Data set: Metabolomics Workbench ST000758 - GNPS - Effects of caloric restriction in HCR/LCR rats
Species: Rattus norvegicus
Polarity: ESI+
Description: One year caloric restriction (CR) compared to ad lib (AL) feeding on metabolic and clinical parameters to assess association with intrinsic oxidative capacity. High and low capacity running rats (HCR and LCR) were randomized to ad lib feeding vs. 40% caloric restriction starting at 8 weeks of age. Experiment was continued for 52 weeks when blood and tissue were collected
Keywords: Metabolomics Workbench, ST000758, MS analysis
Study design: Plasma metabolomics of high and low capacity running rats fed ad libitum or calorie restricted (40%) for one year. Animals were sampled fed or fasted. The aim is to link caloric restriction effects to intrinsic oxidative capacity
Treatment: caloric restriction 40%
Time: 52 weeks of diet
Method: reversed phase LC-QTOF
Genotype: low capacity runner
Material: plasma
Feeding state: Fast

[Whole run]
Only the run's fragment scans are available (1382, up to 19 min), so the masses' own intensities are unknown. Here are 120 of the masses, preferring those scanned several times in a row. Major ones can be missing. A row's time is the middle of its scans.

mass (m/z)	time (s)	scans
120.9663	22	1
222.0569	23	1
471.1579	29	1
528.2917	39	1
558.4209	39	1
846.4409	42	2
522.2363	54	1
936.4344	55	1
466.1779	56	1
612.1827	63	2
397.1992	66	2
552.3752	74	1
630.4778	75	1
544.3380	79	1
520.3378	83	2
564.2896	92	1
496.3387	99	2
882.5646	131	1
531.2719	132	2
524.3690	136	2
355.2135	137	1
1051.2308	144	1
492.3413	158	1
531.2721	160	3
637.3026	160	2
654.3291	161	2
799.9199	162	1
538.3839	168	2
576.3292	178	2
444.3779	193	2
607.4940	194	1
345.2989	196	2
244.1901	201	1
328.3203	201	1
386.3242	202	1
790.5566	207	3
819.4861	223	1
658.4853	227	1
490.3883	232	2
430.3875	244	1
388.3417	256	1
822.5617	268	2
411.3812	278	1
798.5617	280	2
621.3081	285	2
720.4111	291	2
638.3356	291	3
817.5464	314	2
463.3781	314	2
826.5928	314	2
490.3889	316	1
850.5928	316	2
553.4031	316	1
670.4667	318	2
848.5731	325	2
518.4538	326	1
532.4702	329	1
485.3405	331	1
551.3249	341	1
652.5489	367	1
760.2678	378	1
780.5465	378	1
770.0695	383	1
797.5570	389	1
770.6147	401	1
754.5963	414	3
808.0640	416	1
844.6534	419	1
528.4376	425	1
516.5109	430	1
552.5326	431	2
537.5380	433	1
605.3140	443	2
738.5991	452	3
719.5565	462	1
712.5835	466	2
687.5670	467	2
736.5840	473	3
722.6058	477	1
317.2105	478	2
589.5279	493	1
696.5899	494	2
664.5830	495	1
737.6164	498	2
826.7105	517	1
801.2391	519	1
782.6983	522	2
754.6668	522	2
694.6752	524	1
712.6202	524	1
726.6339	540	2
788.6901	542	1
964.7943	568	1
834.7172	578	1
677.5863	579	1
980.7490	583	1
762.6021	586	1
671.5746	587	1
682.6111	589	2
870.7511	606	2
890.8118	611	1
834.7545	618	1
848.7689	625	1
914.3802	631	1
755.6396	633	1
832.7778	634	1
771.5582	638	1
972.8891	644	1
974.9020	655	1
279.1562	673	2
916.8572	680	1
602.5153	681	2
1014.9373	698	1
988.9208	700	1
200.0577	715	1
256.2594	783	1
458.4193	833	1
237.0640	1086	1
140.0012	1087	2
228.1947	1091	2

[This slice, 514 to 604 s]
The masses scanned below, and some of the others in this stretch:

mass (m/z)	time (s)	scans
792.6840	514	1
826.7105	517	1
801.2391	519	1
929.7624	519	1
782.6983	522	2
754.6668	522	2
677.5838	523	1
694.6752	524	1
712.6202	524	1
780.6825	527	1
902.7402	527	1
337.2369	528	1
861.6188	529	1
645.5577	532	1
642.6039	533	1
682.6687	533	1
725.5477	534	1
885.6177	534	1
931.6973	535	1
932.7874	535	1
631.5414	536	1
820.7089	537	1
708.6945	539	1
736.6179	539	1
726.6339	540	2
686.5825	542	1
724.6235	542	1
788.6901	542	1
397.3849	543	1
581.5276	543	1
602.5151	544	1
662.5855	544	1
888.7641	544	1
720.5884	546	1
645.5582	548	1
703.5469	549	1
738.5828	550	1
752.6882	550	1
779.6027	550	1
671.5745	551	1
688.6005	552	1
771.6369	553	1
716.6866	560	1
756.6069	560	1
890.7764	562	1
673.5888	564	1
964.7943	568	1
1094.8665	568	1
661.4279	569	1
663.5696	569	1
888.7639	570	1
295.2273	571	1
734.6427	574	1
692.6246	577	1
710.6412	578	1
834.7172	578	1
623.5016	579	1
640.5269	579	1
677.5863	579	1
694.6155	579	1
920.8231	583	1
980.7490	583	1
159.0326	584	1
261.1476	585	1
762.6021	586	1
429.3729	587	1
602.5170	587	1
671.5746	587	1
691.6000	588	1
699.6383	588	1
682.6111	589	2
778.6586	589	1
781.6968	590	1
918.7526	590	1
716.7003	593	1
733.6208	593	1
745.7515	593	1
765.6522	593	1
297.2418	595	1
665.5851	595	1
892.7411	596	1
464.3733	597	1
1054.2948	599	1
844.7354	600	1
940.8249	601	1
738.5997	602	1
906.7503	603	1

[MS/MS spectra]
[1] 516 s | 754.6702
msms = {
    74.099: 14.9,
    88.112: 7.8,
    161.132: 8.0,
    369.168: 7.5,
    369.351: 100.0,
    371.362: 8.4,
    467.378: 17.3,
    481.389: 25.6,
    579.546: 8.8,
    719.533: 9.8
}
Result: Best ion formula, uncertain: C49H88NO4+.
Peak assignments: 161.132 C12H17+; 369.351 C27H45+

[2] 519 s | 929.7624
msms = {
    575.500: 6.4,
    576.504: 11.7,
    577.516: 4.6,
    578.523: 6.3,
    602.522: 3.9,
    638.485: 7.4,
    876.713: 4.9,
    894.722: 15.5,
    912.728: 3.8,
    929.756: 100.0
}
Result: Best ion formula, uncertain: C57H102NO8+. The selected precursor is its M+1 isotope peak.

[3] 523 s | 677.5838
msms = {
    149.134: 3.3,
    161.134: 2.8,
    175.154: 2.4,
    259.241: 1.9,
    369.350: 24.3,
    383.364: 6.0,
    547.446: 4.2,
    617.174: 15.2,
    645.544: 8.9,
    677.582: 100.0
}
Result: Best ion formula, uncertain: C46H77O3+.

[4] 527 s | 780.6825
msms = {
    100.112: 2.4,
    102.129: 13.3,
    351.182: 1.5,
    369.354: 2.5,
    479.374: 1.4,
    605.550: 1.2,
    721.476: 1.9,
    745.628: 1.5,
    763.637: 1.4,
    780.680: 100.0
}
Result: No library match. No formula scored well. Fragments with one fitting formula: 102.129 C6H16N+, 100.112 C6H14N+.

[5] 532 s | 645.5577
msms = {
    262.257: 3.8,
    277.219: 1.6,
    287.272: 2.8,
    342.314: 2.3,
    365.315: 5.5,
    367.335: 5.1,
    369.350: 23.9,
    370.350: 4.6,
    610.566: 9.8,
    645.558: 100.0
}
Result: A weak lead: CE 18:4, C45H72O2, [M+H]+.
Peak assignments: 287.272 C21H35+; 367.335 C27H43+; 369.350 C27H45+; 645.558 C45H73O2+ precursor

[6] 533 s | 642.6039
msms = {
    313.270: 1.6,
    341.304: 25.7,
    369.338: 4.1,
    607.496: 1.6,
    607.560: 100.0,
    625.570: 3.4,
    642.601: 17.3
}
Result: Composition C39H80NO5+; not identified further. A better scan would help confirm this.

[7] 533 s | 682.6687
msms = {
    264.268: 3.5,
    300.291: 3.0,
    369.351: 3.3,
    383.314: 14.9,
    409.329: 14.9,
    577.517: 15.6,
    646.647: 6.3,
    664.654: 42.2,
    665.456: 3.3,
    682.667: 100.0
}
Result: Composition C43H88NO4+; not identified further.

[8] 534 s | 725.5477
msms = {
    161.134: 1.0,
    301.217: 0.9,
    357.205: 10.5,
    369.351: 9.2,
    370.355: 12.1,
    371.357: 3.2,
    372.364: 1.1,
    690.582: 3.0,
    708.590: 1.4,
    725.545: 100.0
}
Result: Best ion formula, uncertain: C47H74NaO4+.
Peak assignments: 161.134 C12H17+; 301.217 C20H29O2+; 725.545 C47H74NaO4+ precursor
Chance of each structure for C47H74O4 [M+Na]+: CCCCCC(O)C=CC1C(=O)C=CC1CC=CCCCC(=O)OC1CCC2(C)C(=CCC3C2CCC2(C)C(C(C)CCCC(C)C)CCC32)C1 (0.39); something else (0.61)

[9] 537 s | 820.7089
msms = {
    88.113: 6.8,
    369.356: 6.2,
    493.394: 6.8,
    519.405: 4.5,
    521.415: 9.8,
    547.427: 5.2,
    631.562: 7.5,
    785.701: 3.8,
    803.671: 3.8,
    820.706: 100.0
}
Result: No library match. No formula scored well. Fragments with one fitting formula: 88.113 C5H14N+.

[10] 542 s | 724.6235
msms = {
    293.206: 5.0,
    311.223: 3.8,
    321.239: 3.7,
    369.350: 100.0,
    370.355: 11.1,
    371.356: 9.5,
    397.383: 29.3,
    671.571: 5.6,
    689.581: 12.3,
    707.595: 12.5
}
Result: A weak lead: CE 20:3;O2, C47H78O4, [M+NH4]+.
Peak assignments: 369.350 C27H45+; 397.383 C29H49+; 707.595 C47H79O4+ (NH3 lost)

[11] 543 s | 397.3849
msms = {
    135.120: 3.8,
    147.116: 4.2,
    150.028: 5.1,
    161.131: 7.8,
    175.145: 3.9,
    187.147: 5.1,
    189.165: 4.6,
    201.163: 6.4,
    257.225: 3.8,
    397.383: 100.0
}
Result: Best ion formula, uncertain: C29H49+. A better scan would help confirm this.

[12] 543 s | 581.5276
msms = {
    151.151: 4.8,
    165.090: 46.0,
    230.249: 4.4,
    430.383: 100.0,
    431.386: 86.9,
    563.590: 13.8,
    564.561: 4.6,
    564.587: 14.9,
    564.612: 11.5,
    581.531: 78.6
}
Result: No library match. Formula candidates: C40H69O2+ 0.78. The first would be C40H68O2 as [M+H]+. Assuming C40H69O2+: fragment formulas: 431.386 C29H51O2+, 165.090 C10H13O2+.

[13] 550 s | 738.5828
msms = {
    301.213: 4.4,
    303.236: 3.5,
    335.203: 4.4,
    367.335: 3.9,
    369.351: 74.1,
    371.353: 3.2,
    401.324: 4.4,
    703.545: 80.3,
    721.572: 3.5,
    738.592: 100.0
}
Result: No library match. Formula candidates: C41H81NNaO8+ 0.13.

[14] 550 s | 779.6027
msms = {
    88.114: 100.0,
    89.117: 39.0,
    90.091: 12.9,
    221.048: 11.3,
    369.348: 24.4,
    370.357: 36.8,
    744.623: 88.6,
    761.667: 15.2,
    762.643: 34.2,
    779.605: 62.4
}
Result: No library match. No formula scored well. Fragments with one fitting formula: 90.091 C4H12NO+, 88.114 C5H14N+.

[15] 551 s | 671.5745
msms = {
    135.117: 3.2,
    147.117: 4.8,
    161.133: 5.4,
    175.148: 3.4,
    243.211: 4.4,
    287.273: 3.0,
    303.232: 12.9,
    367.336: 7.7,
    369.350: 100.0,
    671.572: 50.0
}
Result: A weak lead: CE 20:5, C47H74O2, [M+H]+.
Peak assignments: 147.117 C11H15+; 161.133 C12H17+; 243.211 C18H27+; 303.232 C20H31O2+; 367.336 C27H43+; 369.350 C27H45+; 671.572 C47H75O2+ precursor

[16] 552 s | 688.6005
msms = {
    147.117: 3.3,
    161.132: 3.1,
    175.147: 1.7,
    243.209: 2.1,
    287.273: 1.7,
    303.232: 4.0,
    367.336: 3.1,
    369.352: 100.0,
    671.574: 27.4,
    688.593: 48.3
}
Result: Appears at about the same time as scan 15, and together they fit one molecule, C47H74O2, as [M+H]+ there and [M+NH4]+ here. Fragments are those of a cholesteryl ester. Mass fits CE 20:5, C47H74O2, as [M+NH4]+.
Peak assignments: 369.352 C27H45+; 671.574 C47H75O2+ (NH3 lost)

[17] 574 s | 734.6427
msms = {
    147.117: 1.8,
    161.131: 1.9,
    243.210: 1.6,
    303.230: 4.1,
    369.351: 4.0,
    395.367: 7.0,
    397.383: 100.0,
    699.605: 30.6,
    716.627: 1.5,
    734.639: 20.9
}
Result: Likely formula C49H80O3 ([M+NH4]+, ion C49H84NO3+). Likely class: Steroids and steroid derivatives.
Peak assignments: 303.230 C20H31O2+; 369.351 C27H45+; 395.367 C29H47+; 397.383 C29H49+; 699.605 C49H79O2+ (H2O + NH3 lost); 734.639 C49H84NO3+ precursor
Chance of each structure for C49H80O3 [M+NH4]+: CCCCCC=CCC=CCC=CC=CC(O)CCCC(=O)OC1CCC2(C)C(=CCC3C2CCC2(C)C(C(C)CCC(CC)C(C)C)CCC32)C1 (in silico) (0.06); CCCCCC(O)C=CC=CCC=CCC=CCCCC(=O)OC1CCC2(C)C(=CCC3C2CCC2(C)C(C(C)CCC(CC)C(C)C)CCC32)C1 (in silico) (0.04); something else (0.90)

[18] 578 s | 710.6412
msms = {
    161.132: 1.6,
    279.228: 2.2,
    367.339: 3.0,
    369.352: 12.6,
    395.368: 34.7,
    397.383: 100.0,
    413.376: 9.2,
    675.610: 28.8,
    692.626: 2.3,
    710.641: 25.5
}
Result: Likely formula C47H80O3 ([M+NH4]+, ion C47H84NO3+). Likely class: Steroids and steroid derivatives.
Peak assignments: 369.352 C27H45+; 395.368 C29H47+; 397.383 C29H49+; 413.376 C29H49O+; 675.610 C47H79O2+ (H2O + NH3 lost); 710.641 C47H84NO3+ precursor
Chance of each structure for C47H80O3 [M+NH4]+: CCC=CCC=CCC=CCCCCCCCC(=O)OC1(O)CCCC2CCC3C4CCC(C(C)CCC(CC)C(C)C)C4(C)CCC3C21C (0.07); CCCCCC=CC=CC(O)CCCCCCCC(=O)OC1CCC2(C)C(=CCC3C2CCC2(C)C(C(C)CCC(CC)C(C)C)CCC32)C1 (in silico) (0.06); CCCCCC(O)C=CC=CCCCCCCCC(=O)OC1CCC2(C)C(=CCC3C2CCC2(C)C(C(C)CCC(CC)C(C)C)CCC32)C1 (in silico) (0.05); CCCCCC1OC1CC=CCCCCCCCC(=O)OC1CCC2(C)C(=CCC3C2CCC2(C)C(C(C)CCC(CC)C(C)C)CCC32)C1 (in silico) (0.04); something else (0.78)

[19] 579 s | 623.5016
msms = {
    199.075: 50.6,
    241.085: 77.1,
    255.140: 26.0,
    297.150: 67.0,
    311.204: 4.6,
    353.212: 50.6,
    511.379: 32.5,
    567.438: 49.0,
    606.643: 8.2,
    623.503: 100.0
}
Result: Composition C41H67O4+; not identified further.
Peak assignments: 199.075 C13H11O2+; 241.085 C15H13O3+; 255.140 C17H19O2+; 297.150 C19H21O3+; 353.212 C23H29O3+; 511.379 C33H51O4+; 567.438 C37H59O4+ (C4H8 lost); 623.503 C41H67O4+ precursor

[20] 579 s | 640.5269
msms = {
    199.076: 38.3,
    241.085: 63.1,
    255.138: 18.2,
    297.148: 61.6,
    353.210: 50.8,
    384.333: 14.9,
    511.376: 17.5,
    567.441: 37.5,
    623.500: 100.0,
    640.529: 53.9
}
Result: Likely formula C41H66O4 ([M+NH4]+, ion C41H70NO4+).
Peak assignments: 199.076 C13H11O2+; 241.085 C15H13O3+; 255.138 C17H19O2+; 297.148 C19H21O3+; 511.376 C33H51O4+; 567.441 C37H59O4+ (C4H11N lost); 623.500 C41H67O4+ (NH3 lost); 640.529 C41H70NO4+ precursor

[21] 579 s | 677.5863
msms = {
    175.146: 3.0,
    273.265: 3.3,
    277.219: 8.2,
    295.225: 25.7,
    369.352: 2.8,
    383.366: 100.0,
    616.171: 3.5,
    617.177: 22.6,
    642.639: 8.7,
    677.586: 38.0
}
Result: Likely formula C46H76O3 ([M+H]+, ion C46H77O3+). Likely class: Steroids and steroid derivatives.
Peak assignments: 277.219 C18H29O2+; 295.225 C18H31O3+; 383.366 C28H47+; 677.586 C46H77O3+ precursor
Chance of each structure for C46H76O3 [M+H]+: CCCCCc1oc(CCCCCCC(=O)OC2CCC3(C)C(=CCC4C3CCC3(C)C(C(C)CCCCC(C)C)CCC43)C2)c(C)c1C (in silico) (0.07); CCCCCC(=O)C=CC=CCCCCCCCC(=O)OC1CCC2(C)C(=CCC3C2CCC2(C)C(C(C)CCCCC(C)C)CCC32)C1 (in silico) (0.03); something else (0.90)

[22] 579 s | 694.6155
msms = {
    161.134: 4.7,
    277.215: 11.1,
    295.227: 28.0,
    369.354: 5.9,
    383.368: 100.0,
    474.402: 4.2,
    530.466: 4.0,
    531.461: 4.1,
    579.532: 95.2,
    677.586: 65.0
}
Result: Elutes with scan 21, and the two masses fit one molecule, C46H76O3, as [M+H]+ there and [M+NH4]+ here. That would make the ion C46H80NO3+.
Peak assignments: 161.134 C12H17+; 277.215 C18H29O2+; 295.227 C18H31O3+; 369.354 C27H45+; 383.368 C28H47+; 677.586 C46H77O3+ (NH3 lost)
Chance of each structure for C46H76O3 [M+NH4]+: CCCCCc1oc(CCCCCCC(=O)OC2CCC3(C)C(=CCC4C3CCC3(C)C(C(C)CCCCC(C)C)CCC43)C2)c(C)c1C (in silico) (0.11); CCCCCCc1cc(C)c(CCCCCCC(=O)OC2CCC3(C)C(=CCC4C3CCC3(C)C(C(C)CCCCC(C)C)CCC43)C2)o1 (in silico) (0.04); something else (0.85)

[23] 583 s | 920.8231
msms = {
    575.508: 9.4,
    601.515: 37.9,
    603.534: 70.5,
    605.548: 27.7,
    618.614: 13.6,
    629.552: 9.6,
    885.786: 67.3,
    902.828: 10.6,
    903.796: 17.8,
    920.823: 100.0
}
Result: Best ion formula, uncertain: C57H110NO7+.
Peak assignments: 575.508 C37H67O4+; 603.534 C39H71O4+; 605.548 C39H73O4+; 885.786 C57H105O6+ (H2O + NH3 lost); 903.796 C57H107O7+ (NH3 lost); 920.823 C57H110NO7+ precursor

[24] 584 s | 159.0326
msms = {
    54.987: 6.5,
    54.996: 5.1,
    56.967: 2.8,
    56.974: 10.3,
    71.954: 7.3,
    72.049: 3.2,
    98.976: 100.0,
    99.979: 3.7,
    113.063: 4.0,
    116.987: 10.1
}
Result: Likely inorganic or metal-containing ion.

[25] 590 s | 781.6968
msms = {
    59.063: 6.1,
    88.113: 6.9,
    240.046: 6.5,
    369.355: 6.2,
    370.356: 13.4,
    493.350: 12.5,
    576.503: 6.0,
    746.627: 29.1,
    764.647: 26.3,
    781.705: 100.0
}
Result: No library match. No formula scored well. Fragments with one fitting formula: 88.113 C5H14N+.

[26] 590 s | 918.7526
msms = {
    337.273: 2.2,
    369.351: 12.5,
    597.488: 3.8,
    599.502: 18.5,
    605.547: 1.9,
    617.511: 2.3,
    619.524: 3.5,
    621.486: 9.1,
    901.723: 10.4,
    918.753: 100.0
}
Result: [M+NH4]+ of TG 56:9, C59H96O6 (rule-based lipid annotation).
Peak assignments: 337.273 C21H37O3+; 369.351 C27H45+; 597.488 C39H65O4+; 599.502 C39H67O4+; 605.547 C39H73O4+; 617.511 C39H69O5+; 621.486 C41H65O4+; 901.723 C59H97O6+ (NH3 lost); 918.753 C59H100NO6+ precursor

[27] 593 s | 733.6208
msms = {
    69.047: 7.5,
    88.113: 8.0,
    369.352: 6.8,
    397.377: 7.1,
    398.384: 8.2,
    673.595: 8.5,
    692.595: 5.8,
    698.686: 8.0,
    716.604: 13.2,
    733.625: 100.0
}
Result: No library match. No formula scored well. Fragments with one fitting formula: 88.113 C5H14N+.

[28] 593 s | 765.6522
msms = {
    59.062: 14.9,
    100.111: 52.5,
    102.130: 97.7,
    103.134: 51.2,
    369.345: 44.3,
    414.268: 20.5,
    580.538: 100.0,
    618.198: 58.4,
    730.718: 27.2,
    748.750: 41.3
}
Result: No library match. No formula scored well. Fragments with one fitting formula: 100.111 C6H14N+, 59.062 C2H7N2+.

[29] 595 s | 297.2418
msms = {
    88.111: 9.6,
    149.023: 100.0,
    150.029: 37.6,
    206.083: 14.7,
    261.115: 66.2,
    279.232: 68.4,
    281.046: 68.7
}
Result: Likely formula C18H32O3 ([M+H]+, ion C18H33O3+).

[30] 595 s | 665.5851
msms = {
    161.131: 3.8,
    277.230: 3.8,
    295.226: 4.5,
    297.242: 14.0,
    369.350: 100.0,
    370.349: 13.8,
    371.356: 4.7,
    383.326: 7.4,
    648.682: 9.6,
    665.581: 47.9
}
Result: Best ion formula, uncertain: C45H77O3+. This ion alone may not settle the call.
Peak assignments: 295.226 C18H31O3+; 297.242 C18H33O3+; 369.350 C27H45+; 665.581 C45H77O3+ precursor

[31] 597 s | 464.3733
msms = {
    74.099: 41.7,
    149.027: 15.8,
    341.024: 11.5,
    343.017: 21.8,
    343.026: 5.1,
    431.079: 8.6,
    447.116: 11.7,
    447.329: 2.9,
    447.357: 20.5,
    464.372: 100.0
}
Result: Best ion formula, uncertain: C28H50NO4+. A better scan would help confirm this.

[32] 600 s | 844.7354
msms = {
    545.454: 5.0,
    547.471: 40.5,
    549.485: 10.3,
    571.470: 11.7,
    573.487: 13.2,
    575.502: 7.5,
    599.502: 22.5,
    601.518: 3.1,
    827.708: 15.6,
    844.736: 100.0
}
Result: [M+NH4]+ of TG 50:4, C53H94O6 (rule-based lipid annotation).
Peak assignments: 545.454 C35H61O4+; 547.471 C35H63O4+; 549.485 C35H65O4+; 571.470 C37H63O4+; 573.487 C37H65O4+; 575.502 C37H67O4+; 599.502 C39H67O4+; 601.518 C39H69O4+; 827.708 C53H95O6+ (NH3 lost); 844.736 C53H98NO6+ precursor

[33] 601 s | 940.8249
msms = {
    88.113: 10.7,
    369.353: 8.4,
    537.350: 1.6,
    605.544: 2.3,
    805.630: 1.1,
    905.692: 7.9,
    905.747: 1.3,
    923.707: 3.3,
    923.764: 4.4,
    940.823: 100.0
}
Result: Composition C60H108NO6+; not identified further. The selected precursor is its M+2 isotope peak.

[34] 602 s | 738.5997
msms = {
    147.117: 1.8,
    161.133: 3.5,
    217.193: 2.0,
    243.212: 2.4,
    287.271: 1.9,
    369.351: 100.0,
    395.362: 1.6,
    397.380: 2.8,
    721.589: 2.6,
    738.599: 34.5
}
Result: Likely formula C47H76O5 ([M+NH4]+, ion C47H80NO5+).
Peak assignments: 369.351 C27H45+; 738.599 C47H80NO5+ precursor
Chance of each structure for C47H76O5 [M+NH4]+: CCCCCC(O)C=CC1C(O)CC(=O)C1CC=CCCCC(=O)OC1CCC2(C)C(=CCC3C2CCC2(C)C(C(C)CCCC(C)C)CCC32)C1 (0.14); something else (0.86)

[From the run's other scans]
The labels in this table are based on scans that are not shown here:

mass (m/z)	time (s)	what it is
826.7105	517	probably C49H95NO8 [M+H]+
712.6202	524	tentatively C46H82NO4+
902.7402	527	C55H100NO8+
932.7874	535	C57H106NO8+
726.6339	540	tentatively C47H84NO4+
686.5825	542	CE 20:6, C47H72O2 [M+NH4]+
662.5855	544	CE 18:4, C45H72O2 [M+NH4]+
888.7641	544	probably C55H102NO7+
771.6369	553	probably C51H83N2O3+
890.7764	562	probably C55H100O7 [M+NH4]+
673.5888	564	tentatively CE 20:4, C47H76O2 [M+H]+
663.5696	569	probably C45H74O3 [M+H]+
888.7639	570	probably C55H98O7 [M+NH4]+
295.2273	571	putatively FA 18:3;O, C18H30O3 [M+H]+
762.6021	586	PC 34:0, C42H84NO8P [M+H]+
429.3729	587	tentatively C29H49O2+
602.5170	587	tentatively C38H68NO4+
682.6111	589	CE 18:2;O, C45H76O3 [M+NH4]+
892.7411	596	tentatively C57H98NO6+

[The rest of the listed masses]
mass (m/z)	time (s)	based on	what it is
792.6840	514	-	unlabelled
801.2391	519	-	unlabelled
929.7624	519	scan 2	perhaps an isotope peak of C57H102NO8+
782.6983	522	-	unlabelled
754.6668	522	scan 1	tentatively C49H88NO4+
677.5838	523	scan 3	tentatively C46H77O3+
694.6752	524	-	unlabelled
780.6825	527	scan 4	unlabelled
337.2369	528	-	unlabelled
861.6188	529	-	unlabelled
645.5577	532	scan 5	tentatively CE 18:4, C45H72O2 [M+H]+
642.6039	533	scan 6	probably C39H80NO5+
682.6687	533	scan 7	probably C43H88NO4+
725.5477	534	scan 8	tentatively C47H74NaO4+
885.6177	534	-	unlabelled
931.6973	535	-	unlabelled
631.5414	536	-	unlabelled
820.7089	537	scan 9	unlabelled
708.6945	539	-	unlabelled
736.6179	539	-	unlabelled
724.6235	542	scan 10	tentatively CE 20:3;O2, C47H78O4 [M+NH4]+
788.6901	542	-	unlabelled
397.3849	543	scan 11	tentatively C29H49+
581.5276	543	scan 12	unlabelled
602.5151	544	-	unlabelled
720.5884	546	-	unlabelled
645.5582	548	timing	probably [M+H]+ of the molecule that gives 662.5855 (CE 18:4)
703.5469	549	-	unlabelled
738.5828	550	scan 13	unlabelled
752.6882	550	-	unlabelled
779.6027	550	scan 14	unlabelled
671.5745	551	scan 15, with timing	probably [M+H]+ of the molecule that gives 688.6005 (CE 20:5)
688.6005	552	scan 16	CE 20:5, C47H74O2 [M+NH4]+
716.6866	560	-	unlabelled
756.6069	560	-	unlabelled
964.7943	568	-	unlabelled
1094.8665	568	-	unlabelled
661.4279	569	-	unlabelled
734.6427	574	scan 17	probably C49H80O3 [M+NH4]+
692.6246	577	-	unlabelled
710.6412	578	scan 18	probably C47H80O3 [M+NH4]+
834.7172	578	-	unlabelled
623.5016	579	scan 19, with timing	probably [M+H]+ of the molecule that gives 640.5269 (C41H66O4)
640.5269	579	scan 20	probably C41H66O4 [M+NH4]+
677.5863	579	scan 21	probably C46H76O3 [M+H]+
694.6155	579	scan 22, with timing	probably [M+NH4]+ of the molecule that gives 677.5863 (C46H76O3)
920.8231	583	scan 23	tentatively C57H110NO7+
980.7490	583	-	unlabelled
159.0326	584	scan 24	probably an inorganic or metal-containing ion
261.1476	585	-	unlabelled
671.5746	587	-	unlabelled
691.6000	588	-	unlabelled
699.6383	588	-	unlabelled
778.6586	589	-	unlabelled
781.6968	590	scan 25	unlabelled
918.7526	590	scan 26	TG 56:9, C59H96O6 [M+NH4]+
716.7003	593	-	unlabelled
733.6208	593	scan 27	unlabelled
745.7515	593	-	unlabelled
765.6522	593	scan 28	unlabelled
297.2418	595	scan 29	probably C18H32O3 [M+H]+
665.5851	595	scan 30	tentatively C45H77O3+
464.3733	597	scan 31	tentatively C28H50NO4+
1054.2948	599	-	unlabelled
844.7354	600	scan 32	TG 50:4, C53H94O6 [M+NH4]+
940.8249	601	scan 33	perhaps an isotope peak of C60H108NO6+
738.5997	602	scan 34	probably C47H76O5 [M+NH4]+
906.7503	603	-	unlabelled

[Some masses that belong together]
- At 544 s, 2 masses probably come from one molecule, CE 18:4 (C45H72O2): 662.5855 [M+NH4]+ and 645.5582 [M+H]+.
- At 552 s, 2 masses probably come from one molecule, CE 20:5 (C47H74O2): 688.6005 [M+NH4]+ and 671.5745 [M+H]+.
- At 579 s, 2 masses probably come from one molecule, C41H66O4: 640.5269 [M+NH4]+ and 623.5016 [M+H]+.
- At 579 s, 2 masses probably come from one molecule, C46H76O3: 677.5863 [M+H]+ and 694.6155 [M+NH4]+.